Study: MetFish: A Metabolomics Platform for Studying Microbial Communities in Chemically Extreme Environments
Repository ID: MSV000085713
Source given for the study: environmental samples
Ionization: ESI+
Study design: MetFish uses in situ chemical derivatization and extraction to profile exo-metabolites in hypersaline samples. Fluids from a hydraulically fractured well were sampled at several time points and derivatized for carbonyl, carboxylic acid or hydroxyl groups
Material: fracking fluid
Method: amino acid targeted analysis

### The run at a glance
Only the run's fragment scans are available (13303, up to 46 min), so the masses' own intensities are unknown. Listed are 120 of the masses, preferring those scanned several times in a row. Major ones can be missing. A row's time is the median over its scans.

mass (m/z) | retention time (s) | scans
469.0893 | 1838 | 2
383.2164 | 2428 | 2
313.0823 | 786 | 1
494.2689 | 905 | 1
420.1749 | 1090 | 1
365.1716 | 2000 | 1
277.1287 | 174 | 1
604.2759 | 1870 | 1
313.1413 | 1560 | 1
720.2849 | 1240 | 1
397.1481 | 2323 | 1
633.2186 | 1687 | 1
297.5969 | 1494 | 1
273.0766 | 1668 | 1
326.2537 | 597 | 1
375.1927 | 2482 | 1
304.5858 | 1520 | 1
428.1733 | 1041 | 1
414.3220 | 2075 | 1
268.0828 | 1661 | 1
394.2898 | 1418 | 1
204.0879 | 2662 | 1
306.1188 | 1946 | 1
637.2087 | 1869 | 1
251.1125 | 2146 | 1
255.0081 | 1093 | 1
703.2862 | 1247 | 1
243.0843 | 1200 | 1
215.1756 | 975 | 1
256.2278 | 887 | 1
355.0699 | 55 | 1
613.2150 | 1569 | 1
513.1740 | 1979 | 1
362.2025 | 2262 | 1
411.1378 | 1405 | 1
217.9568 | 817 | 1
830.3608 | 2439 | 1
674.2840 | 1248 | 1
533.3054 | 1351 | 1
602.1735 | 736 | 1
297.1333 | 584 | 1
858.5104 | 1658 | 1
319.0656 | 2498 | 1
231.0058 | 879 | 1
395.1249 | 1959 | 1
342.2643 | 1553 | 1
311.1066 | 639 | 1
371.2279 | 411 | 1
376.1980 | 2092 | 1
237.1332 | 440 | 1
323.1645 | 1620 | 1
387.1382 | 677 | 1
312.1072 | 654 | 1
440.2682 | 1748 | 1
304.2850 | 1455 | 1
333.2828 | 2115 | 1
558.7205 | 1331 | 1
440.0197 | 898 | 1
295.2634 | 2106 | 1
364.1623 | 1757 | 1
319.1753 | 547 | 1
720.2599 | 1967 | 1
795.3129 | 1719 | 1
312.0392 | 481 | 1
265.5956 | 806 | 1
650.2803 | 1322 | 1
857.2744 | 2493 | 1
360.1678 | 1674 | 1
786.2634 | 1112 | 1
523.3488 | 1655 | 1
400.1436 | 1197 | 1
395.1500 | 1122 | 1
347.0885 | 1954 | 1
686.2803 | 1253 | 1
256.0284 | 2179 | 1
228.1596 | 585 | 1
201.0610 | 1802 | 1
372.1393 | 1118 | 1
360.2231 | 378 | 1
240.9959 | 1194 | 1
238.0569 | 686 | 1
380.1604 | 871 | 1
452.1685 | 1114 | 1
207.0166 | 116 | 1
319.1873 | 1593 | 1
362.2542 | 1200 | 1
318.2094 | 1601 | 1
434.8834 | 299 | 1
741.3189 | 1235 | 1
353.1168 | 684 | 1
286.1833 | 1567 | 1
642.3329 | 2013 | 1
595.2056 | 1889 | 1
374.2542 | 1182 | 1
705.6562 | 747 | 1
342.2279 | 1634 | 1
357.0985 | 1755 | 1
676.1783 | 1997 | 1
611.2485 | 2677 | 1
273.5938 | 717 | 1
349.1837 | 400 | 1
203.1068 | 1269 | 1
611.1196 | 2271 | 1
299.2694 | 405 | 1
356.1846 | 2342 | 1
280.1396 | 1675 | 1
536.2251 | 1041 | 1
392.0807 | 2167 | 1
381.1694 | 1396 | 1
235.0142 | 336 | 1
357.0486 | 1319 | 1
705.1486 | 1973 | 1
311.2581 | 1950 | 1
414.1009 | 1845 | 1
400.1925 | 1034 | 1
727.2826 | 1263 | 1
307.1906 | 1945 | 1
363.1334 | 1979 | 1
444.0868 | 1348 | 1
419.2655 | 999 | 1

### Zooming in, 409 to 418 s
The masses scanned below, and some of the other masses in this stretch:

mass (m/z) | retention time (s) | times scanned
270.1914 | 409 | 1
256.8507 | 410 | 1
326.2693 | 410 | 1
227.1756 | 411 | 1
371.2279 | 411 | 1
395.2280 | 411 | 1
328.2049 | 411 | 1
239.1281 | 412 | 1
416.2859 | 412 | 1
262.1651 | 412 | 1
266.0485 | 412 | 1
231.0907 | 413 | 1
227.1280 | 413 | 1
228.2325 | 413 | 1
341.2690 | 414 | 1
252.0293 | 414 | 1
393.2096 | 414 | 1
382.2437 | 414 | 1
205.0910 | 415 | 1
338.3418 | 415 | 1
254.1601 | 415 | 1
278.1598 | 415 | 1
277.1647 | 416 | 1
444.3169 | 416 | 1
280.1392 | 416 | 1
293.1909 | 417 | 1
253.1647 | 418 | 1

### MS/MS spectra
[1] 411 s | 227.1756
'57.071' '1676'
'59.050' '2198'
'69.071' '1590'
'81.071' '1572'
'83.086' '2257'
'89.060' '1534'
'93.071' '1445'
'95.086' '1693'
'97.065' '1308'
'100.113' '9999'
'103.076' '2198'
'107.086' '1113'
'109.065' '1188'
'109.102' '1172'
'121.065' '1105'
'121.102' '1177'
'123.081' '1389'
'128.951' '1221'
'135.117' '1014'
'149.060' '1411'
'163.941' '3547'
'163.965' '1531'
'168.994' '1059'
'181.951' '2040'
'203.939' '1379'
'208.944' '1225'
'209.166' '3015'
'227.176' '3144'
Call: Ion formula probably C12H23N2O2+. Confidence 0.81.
Annotated peaks:
  57.071: C4H9+
  59.050: C3H7O+
  69.071: C5H9+
  81.071: C6H9+
  83.086: C6H11+
  93.071: C7H9+
  95.086: C7H11+
  97.065: C6H9O+
  100.113: C6H14N+
  103.076: C5H11O2+
  107.086: C8H11+
  109.065: C7H9O+
  109.102: C8H13+
  121.065: C8H9O+
  121.102: C9H13+
  123.081: C8H11O+
  135.117: C10H15+ (C2H8N2O2 lost)
  209.166: C12H21N2O+ (H2O lost)
  227.176: C12H23N2O2+ precursor

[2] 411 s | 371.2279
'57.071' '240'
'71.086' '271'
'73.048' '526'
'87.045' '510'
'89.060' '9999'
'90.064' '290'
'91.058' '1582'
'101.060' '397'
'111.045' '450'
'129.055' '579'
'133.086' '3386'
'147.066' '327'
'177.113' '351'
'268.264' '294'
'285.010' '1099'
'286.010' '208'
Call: Likely Octaethylene glycol, OCCOCCOCCOCCOCCOCCOCCOCCO (C16H34O9, [M+H]+). Confidence 0.87.
Possible structures for C16H34O9 [M+H]+ (probability):
  Octaethylene glycol, OCCOCCOCCOCCOCCOCCOCCOCCO, p=87%
  other, p=13%
Annotated peaks:
  87.045: C4H7O2+
  89.060: C4H9O2+ (*CCOCCO)
  111.045: C6H7O2+
  129.055: C6H9O3+
  133.086: C6H13O3+ (*CCOCCOCCO)

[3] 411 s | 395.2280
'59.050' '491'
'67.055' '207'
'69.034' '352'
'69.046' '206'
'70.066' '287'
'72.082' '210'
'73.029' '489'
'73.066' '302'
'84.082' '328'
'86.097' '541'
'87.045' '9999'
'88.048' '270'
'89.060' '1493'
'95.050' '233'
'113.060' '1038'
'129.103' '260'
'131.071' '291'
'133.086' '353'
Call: Likely formula C18H34O9 ([M+H]+, ion C18H35O9+). Confidence 0.83.
Possible structures for C18H34O9 [M+H]+ (probability):
  C=COCCOCCOCCOCCOCCOCCOCCOC(C)=O, p=17%
  C=COCCOCCOCCOCCOCCOCCOCCC(=O)OC, p=5%
  C#COCCOCCOCCOCCOCCOCCOCCOCCO, p=4%
  CC(=O)OCCOCCOCCOCCOCCOCC1COC(C)(C)O1 (in silico), p=3%
  other, p=71%
Annotated peaks:
  59.050: C3H7O+
  73.029: C3H5O2+
  87.045: C4H7O2+
  89.060: C4H9O2+
  113.060: C6H9O2+

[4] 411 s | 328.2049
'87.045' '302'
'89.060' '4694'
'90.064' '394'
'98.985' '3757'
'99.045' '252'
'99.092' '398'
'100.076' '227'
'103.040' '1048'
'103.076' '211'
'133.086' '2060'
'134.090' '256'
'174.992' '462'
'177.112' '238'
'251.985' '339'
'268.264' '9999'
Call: Ion formula probably C14H31O8+. The selected precursor is its M+1 isotope peak.

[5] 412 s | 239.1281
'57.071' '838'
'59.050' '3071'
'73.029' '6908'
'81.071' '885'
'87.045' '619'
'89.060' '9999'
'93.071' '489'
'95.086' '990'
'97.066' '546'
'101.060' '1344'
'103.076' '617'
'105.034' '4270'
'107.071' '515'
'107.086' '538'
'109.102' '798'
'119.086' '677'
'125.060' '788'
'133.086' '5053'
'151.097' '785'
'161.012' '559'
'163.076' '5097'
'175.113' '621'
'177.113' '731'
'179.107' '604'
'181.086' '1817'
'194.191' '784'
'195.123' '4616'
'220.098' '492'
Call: Ion formula probably C13H19O4+. Confidence 0.89.
Annotated peaks:
  57.071: C4H9+
  59.050: C3H7O+
  73.029: C3H5O2+
  81.071: C6H9+
  87.045: C4H7O2+
  89.060: C4H9O2+
  93.071: C7H9+
  95.086: C7H11+
  97.066: C6H9O+
  101.060: C5H9O2+
  103.076: C5H11O2+
  105.034: C7H5O+
  107.071: C4H11O3+
  107.086: C8H11+
  109.102: C8H13+
  119.086: C9H11+
  125.060: C7H9O2+
  133.086: C6H13O3+
  151.097: C6H15O4+ (C7H4 lost)
  163.076: C10H11O2+ (C3H8O2 lost)
  175.113: C12H15O+ (CH2O2 + H2O lost)
  179.107: C11H15O2+ (C2H4O2 lost)
  181.086: C10H13O3+ (C3H6O lost)

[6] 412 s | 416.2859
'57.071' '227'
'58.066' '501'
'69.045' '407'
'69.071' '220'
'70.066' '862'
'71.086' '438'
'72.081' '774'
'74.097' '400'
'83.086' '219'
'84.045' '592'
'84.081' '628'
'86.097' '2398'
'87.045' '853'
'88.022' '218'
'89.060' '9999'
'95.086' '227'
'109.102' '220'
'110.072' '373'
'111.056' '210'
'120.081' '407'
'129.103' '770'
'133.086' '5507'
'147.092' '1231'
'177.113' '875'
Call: Low-mass fragments fit 147.092 C9H11N2+, 129.103 C6H13N2O+, 89.060 C4H9O2+, 87.045 C4H7O2+, 86.097 C5H12N+, 84.081 C5H10N+, 84.045 C4H6NO+, 72.081 C4H10N+, 70.066 C4H8N+, 58.066 C3H8N+. Often a marker: 89.060 (polyethylene glycol unit), 86.097 (leucine or isoleucine immonium); isomers are possible.

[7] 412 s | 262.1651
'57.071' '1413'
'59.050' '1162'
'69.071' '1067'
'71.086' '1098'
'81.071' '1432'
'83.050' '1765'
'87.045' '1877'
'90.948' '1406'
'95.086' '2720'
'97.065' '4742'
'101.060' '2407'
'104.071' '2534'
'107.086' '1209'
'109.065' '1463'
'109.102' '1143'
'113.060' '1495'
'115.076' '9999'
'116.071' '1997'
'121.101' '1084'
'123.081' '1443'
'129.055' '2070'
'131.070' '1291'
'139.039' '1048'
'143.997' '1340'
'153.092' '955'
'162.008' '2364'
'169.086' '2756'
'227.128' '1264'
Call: Ion formula probably C12H24NO5+. Confidence 0.66.
Annotated peaks:
  57.071: C4H9+
  59.050: C3H7O+
  69.071: C5H9+
  71.086: C5H11+
  81.071: C6H9+
  83.050: C5H7O+
  87.045: C4H7O2+
  95.086: C7H11+
  97.065: C6H9O+
  101.060: C5H9O2+
  104.071: C4H10NO2+
  107.086: C8H11+
  109.065: C7H9O+
  109.102: C8H13+
  113.060: C6H9O2+
  115.076: C6H11O2+
  116.071: C5H10NO2+
  121.101: C9H13+
  123.081: C8H11O+
  129.055: C6H9O3+
  131.070: C6H11O3+
  139.039: C7H7O3+
  153.092: C9H13O2+
  169.086: C9H13O3+
  227.128: C12H19O4+ (H2O + NH3 lost)

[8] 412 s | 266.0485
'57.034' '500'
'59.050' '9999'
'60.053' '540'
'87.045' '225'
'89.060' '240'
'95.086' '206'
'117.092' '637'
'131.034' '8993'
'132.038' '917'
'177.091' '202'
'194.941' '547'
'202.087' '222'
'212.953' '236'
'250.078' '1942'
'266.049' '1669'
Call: Formula candidates: C12H12NO4S+, score 0.87. If right, neutral C12H11NO4S, [M+H]+. Assuming C12H12NO4S+: fragment formulas: 131.034 C5H7O4+, 59.050 C3H7O+, 57.034 C3H5O+.

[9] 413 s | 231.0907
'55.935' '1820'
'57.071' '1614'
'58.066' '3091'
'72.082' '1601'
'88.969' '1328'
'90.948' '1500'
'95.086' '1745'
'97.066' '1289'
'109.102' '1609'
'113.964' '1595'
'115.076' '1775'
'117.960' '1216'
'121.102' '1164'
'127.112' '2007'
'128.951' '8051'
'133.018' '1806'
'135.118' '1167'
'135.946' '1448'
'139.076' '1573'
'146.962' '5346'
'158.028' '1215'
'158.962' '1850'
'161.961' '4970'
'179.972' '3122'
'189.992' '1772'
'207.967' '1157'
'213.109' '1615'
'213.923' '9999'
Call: Low-mass fragments fit 127.112 C8H15O+, 121.102 C9H13+, 115.076 C6H11O2+, 109.102 C8H13+, 97.066 C6H9O+, 95.086 C7H11+, 72.082 C4H10N+, 58.066 C3H8N+, 57.071 C4H9+.

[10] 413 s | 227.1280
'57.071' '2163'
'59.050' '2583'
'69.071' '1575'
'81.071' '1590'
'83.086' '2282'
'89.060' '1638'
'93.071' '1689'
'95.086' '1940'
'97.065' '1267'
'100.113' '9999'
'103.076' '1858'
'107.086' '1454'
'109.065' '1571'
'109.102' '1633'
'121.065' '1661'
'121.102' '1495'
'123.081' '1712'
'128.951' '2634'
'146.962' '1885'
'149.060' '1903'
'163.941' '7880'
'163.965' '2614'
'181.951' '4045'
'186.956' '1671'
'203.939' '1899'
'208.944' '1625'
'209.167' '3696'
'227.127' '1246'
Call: Ion formula probably C12H19O4+. Confidence 0.57.
Annotated peaks:
  57.071: C4H9+
  59.050: C3H7O+
  69.071: C5H9+
  81.071: C6H9+
  83.086: C6H11+
  89.060: C4H9O2+
  93.071: C7H9+
  95.086: C7H11+
  97.065: C6H9O+
  103.076: C5H11O2+
  107.086: C8H11+
  109.065: C7H9O+
  109.102: C8H13+
  121.065: C8H9O+
  121.102: C9H13+
  123.081: C8H11O+
  149.060: C9H9O2+
  227.127: C12H19O4+ precursor

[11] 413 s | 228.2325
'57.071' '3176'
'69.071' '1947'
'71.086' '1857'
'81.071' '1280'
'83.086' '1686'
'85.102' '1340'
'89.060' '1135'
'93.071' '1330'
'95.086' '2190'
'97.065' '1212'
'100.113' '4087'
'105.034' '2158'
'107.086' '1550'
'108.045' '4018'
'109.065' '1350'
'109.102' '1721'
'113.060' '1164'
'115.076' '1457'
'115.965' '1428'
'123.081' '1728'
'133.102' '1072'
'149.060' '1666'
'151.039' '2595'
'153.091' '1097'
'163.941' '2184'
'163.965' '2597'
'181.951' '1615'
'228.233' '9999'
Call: Ion formula probably C14H30NO+.

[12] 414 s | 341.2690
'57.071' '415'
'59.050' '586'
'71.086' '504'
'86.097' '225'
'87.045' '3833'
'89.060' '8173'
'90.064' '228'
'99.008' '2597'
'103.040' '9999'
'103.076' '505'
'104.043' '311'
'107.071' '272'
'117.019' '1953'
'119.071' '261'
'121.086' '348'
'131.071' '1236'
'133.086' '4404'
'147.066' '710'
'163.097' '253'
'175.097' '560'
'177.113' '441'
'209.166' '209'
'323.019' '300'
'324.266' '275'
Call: Ion formula probably C20H37O4+. Confidence 0.85.
Annotated peaks:
  57.071: C4H9+
  59.050: C3H7O+
  71.086: C5H11+
  87.045: C4H7O2+
  99.008: C4H3O3+
  103.040: C4H7O3+
  103.076: C5H11O2+
  117.019: C4H5O4+
  131.071: C6H11O3+
  147.066: C6H11O4+
  175.097: C8H15O4+

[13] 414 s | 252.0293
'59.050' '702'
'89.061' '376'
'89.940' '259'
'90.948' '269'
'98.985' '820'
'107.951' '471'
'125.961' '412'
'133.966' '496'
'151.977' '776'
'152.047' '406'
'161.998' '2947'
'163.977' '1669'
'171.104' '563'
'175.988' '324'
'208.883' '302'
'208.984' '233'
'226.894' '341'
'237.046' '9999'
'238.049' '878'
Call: Likely iron adduct ion: FeC7H16O6+. Confidence 0.76.

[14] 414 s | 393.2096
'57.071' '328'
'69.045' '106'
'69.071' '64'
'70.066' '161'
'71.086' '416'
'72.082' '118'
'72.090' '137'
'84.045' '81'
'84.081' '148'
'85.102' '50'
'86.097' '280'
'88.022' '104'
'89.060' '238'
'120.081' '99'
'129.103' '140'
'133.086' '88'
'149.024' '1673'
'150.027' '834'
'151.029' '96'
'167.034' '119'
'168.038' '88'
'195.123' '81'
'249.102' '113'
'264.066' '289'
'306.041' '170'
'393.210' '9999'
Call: Low-mass fragments fit 133.086 C6H13O3+, 120.081 C8H10N+, 89.060 C4H9O2+, 86.097 C5H12N+, 84.081 C5H10N+, 72.082 C4H10N+, 71.086 C5H11+, 70.066 C4H8N+, 69.045 C3H5N2+, 57.071 C4H9+. Often a marker: 86.097 (leucine or isoleucine immonium); isomers are possible.

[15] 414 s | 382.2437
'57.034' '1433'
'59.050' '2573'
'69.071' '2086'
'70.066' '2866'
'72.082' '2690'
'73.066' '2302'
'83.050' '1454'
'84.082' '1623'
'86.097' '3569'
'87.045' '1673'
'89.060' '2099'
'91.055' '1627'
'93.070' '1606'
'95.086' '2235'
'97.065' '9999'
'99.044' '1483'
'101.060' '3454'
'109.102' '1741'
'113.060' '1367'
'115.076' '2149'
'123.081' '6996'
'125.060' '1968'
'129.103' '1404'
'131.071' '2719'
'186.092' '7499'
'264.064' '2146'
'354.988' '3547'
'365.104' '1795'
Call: Ion formula probably C17H36NO8+. Confidence 0.72.
Annotated peaks:
  57.034: C3H5O+
  59.050: C3H7O+
  69.071: C5H9+
  73.066: C4H9O+
  83.050: C5H7O+
  87.045: C4H7O2+
  89.060: C4H9O2+
  91.055: C7H7+
  93.070: C7H9+
  95.086: C7H11+
  97.065: C6H9O+
  99.044: C5H7O2+
  101.060: C5H9O2+
  109.102: C8H13+
  113.060: C6H9O2+
  115.076: C6H11O2+
  123.081: C8H11O+
  125.060: C7H9O2+
  131.071: C6H11O3+
  186.092: C12H12NO+

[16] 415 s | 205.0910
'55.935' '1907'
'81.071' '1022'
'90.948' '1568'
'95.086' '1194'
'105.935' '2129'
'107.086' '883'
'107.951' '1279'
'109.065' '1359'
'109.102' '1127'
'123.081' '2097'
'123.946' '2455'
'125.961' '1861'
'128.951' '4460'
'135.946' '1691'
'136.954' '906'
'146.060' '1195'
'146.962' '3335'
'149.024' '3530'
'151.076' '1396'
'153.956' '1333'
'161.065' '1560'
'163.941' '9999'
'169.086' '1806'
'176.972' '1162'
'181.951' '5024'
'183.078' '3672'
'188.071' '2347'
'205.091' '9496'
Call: Low-mass fragments fit 109.102 C8H13+, 95.086 C7H11+, 81.071 C6H9+.

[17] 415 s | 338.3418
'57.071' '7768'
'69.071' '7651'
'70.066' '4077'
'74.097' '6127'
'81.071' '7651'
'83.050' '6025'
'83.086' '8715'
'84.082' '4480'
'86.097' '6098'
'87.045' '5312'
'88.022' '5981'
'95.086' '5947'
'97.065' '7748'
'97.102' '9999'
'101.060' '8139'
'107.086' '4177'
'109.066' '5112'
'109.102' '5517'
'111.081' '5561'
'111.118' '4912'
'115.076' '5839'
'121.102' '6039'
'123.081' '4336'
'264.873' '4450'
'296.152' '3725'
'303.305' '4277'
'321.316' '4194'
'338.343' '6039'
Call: Lipid FA 22:1 amide (C22H43NO, [M+H]+); chains and positions are not fixed. Confidence 0.93.
Annotated peaks:
  57.071: C4H9+
  69.071: C5H9+
  70.066: C4H8N+
  74.097: C4H12N+
  81.071: C6H9+
  83.050: C5H7O+
  83.086: C6H11+
  84.082: C5H10N+
  86.097: C5H12N+
  95.086: C7H11+
  97.065: C6H9O+
  97.102: C7H13+
  107.086: C8H11+
  109.066: C7H9O+
  109.102: C8H13+
  111.081: C7H11O+
  111.118: C8H15+
  121.102: C9H13+
  123.081: C8H11O+
  303.305: C22H39+ (H2O + NH3 lost)
  321.316: C22H41O+ (NH3 lost)
  338.343: C22H44NO+ precursor

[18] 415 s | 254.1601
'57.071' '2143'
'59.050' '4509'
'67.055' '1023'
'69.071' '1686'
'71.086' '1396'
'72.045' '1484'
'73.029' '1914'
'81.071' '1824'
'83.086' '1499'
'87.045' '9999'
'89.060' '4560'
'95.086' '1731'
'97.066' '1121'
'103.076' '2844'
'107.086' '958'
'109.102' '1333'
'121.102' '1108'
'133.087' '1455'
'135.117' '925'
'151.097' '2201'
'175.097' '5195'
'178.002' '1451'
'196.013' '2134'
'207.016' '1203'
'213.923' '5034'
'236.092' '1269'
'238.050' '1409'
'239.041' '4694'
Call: Ion formula probably C10H24NO6+. Confidence 0.59.
Annotated peaks:
  57.071: C4H9+
  59.050: C3H7O+
  67.055: C5H7+
  69.071: C5H9+
  71.086: C5H11+
  72.045: C3H6NO+
  73.029: C3H5O2+
  81.071: C6H9+
  83.086: C6H11+
  87.045: C4H7O2+
  89.060: C4H9O2+
  95.086: C7H11+
  97.066: C6H9O+
  103.076: C5H11O2+
  107.086: C8H11+
  109.102: C8H13+
  121.102: C9H13+
  133.087: C6H13O3+
  151.097: C6H15O4+
  175.097: C8H15O4+

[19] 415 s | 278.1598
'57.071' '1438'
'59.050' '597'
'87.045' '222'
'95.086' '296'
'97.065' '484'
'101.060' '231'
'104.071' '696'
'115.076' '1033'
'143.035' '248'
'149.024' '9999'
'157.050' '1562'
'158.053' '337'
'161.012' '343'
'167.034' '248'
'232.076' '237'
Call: Likely formula C12H20O6 ([M+NH4]+, ion C12H24NO6+). This scan alone may not settle the call. Confidence 0.71.
Annotated peaks:
  57.071: C4H9+
  59.050: C3H7O+
  97.065: C6H9O+
  115.076: C6H11O2+
  149.024: C8H5O3+

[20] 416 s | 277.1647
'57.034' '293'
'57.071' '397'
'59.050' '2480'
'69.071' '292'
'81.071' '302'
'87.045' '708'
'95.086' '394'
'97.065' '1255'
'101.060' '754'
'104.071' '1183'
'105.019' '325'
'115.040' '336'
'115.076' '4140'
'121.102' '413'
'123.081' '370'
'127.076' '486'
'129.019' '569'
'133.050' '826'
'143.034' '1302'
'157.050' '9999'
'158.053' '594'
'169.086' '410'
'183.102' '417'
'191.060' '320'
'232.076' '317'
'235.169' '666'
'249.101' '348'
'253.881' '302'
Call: Ion formula probably C13H25O6+. The call may need more than this one scan. Much of the strong signal is not assigned to this ion.

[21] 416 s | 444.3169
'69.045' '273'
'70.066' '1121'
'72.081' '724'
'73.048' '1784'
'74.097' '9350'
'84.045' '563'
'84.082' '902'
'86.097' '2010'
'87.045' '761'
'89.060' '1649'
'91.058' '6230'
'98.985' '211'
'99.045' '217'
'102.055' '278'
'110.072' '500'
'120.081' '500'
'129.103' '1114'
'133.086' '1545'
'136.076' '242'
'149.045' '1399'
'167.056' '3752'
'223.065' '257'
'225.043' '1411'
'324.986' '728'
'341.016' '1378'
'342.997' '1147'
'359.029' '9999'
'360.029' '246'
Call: Low-mass fragments fit 110.072 C5H8N3+, 89.060 C4H9O2+, 87.045 C4H7O2+, 86.097 C5H12N+, 84.082 C5H10N+, 84.045 C4H6NO+, 74.097 C4H12N+, 72.081 C4H10N+, 70.066 C4H8N+. Often a marker: 89.060 (polyethylene glycol unit), 86.097 (leucine or isoleucine immonium); isomers are possible.

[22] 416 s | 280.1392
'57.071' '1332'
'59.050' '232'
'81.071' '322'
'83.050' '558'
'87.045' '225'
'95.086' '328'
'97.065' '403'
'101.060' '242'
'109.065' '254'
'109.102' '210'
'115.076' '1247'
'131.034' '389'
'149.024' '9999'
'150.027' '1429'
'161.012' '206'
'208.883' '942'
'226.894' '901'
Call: Low-mass fragments fit 115.076 C6H11O2+, 83.050 C5H7O+, 57.071 C4H9+.

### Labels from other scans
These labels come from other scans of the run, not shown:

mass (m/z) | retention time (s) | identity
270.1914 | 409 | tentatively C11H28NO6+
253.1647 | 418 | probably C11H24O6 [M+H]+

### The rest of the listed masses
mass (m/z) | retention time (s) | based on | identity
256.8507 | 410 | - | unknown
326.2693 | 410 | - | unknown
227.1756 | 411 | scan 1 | tentatively C12H23N2O2+
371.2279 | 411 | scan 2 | likely Octaethylene glycol, C16H34O9 [M+H]+, usually a lab contaminant
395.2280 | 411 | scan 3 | probably C18H34O9 [M+H]+
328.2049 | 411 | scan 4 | perhaps an isotope peak of C14H31O8+
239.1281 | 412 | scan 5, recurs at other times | tentatively C13H19O4+ (perhaps background, or a peak's tail)
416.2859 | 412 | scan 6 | unknown
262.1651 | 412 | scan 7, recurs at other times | tentatively C12H24NO5+ (perhaps background, or a peak's tail)
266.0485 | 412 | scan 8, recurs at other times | unknown (perhaps background, or a peak's tail)
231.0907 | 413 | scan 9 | unknown
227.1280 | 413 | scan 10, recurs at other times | tentatively C12H19O4+ (perhaps background, or a peak's tail)
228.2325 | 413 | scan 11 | tentatively C14H30NO+
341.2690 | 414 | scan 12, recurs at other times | tentatively C20H37O4+ (perhaps background, or a peak's tail)
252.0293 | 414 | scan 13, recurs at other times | probably an iron adduct ion (perhaps background, or a peak's tail)
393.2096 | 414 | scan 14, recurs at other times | unknown (perhaps background, or a peak's tail)
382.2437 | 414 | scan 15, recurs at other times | tentatively C17H36NO8+ (perhaps background, or a peak's tail)
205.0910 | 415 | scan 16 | unknown
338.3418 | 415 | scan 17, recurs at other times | FA 22:1 amide, C22H43NO [M+H]+, usually a lab contaminant (perhaps background, or a peak's tail)
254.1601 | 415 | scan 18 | tentatively C10H24NO6+
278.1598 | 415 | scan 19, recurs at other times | probably C12H20O6 [M+NH4]+ (perhaps background, or a peak's tail)
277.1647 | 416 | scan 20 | tentatively C13H25O6+ (the spectrum may be mixed)
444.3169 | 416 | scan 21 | unknown
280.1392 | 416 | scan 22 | unknown
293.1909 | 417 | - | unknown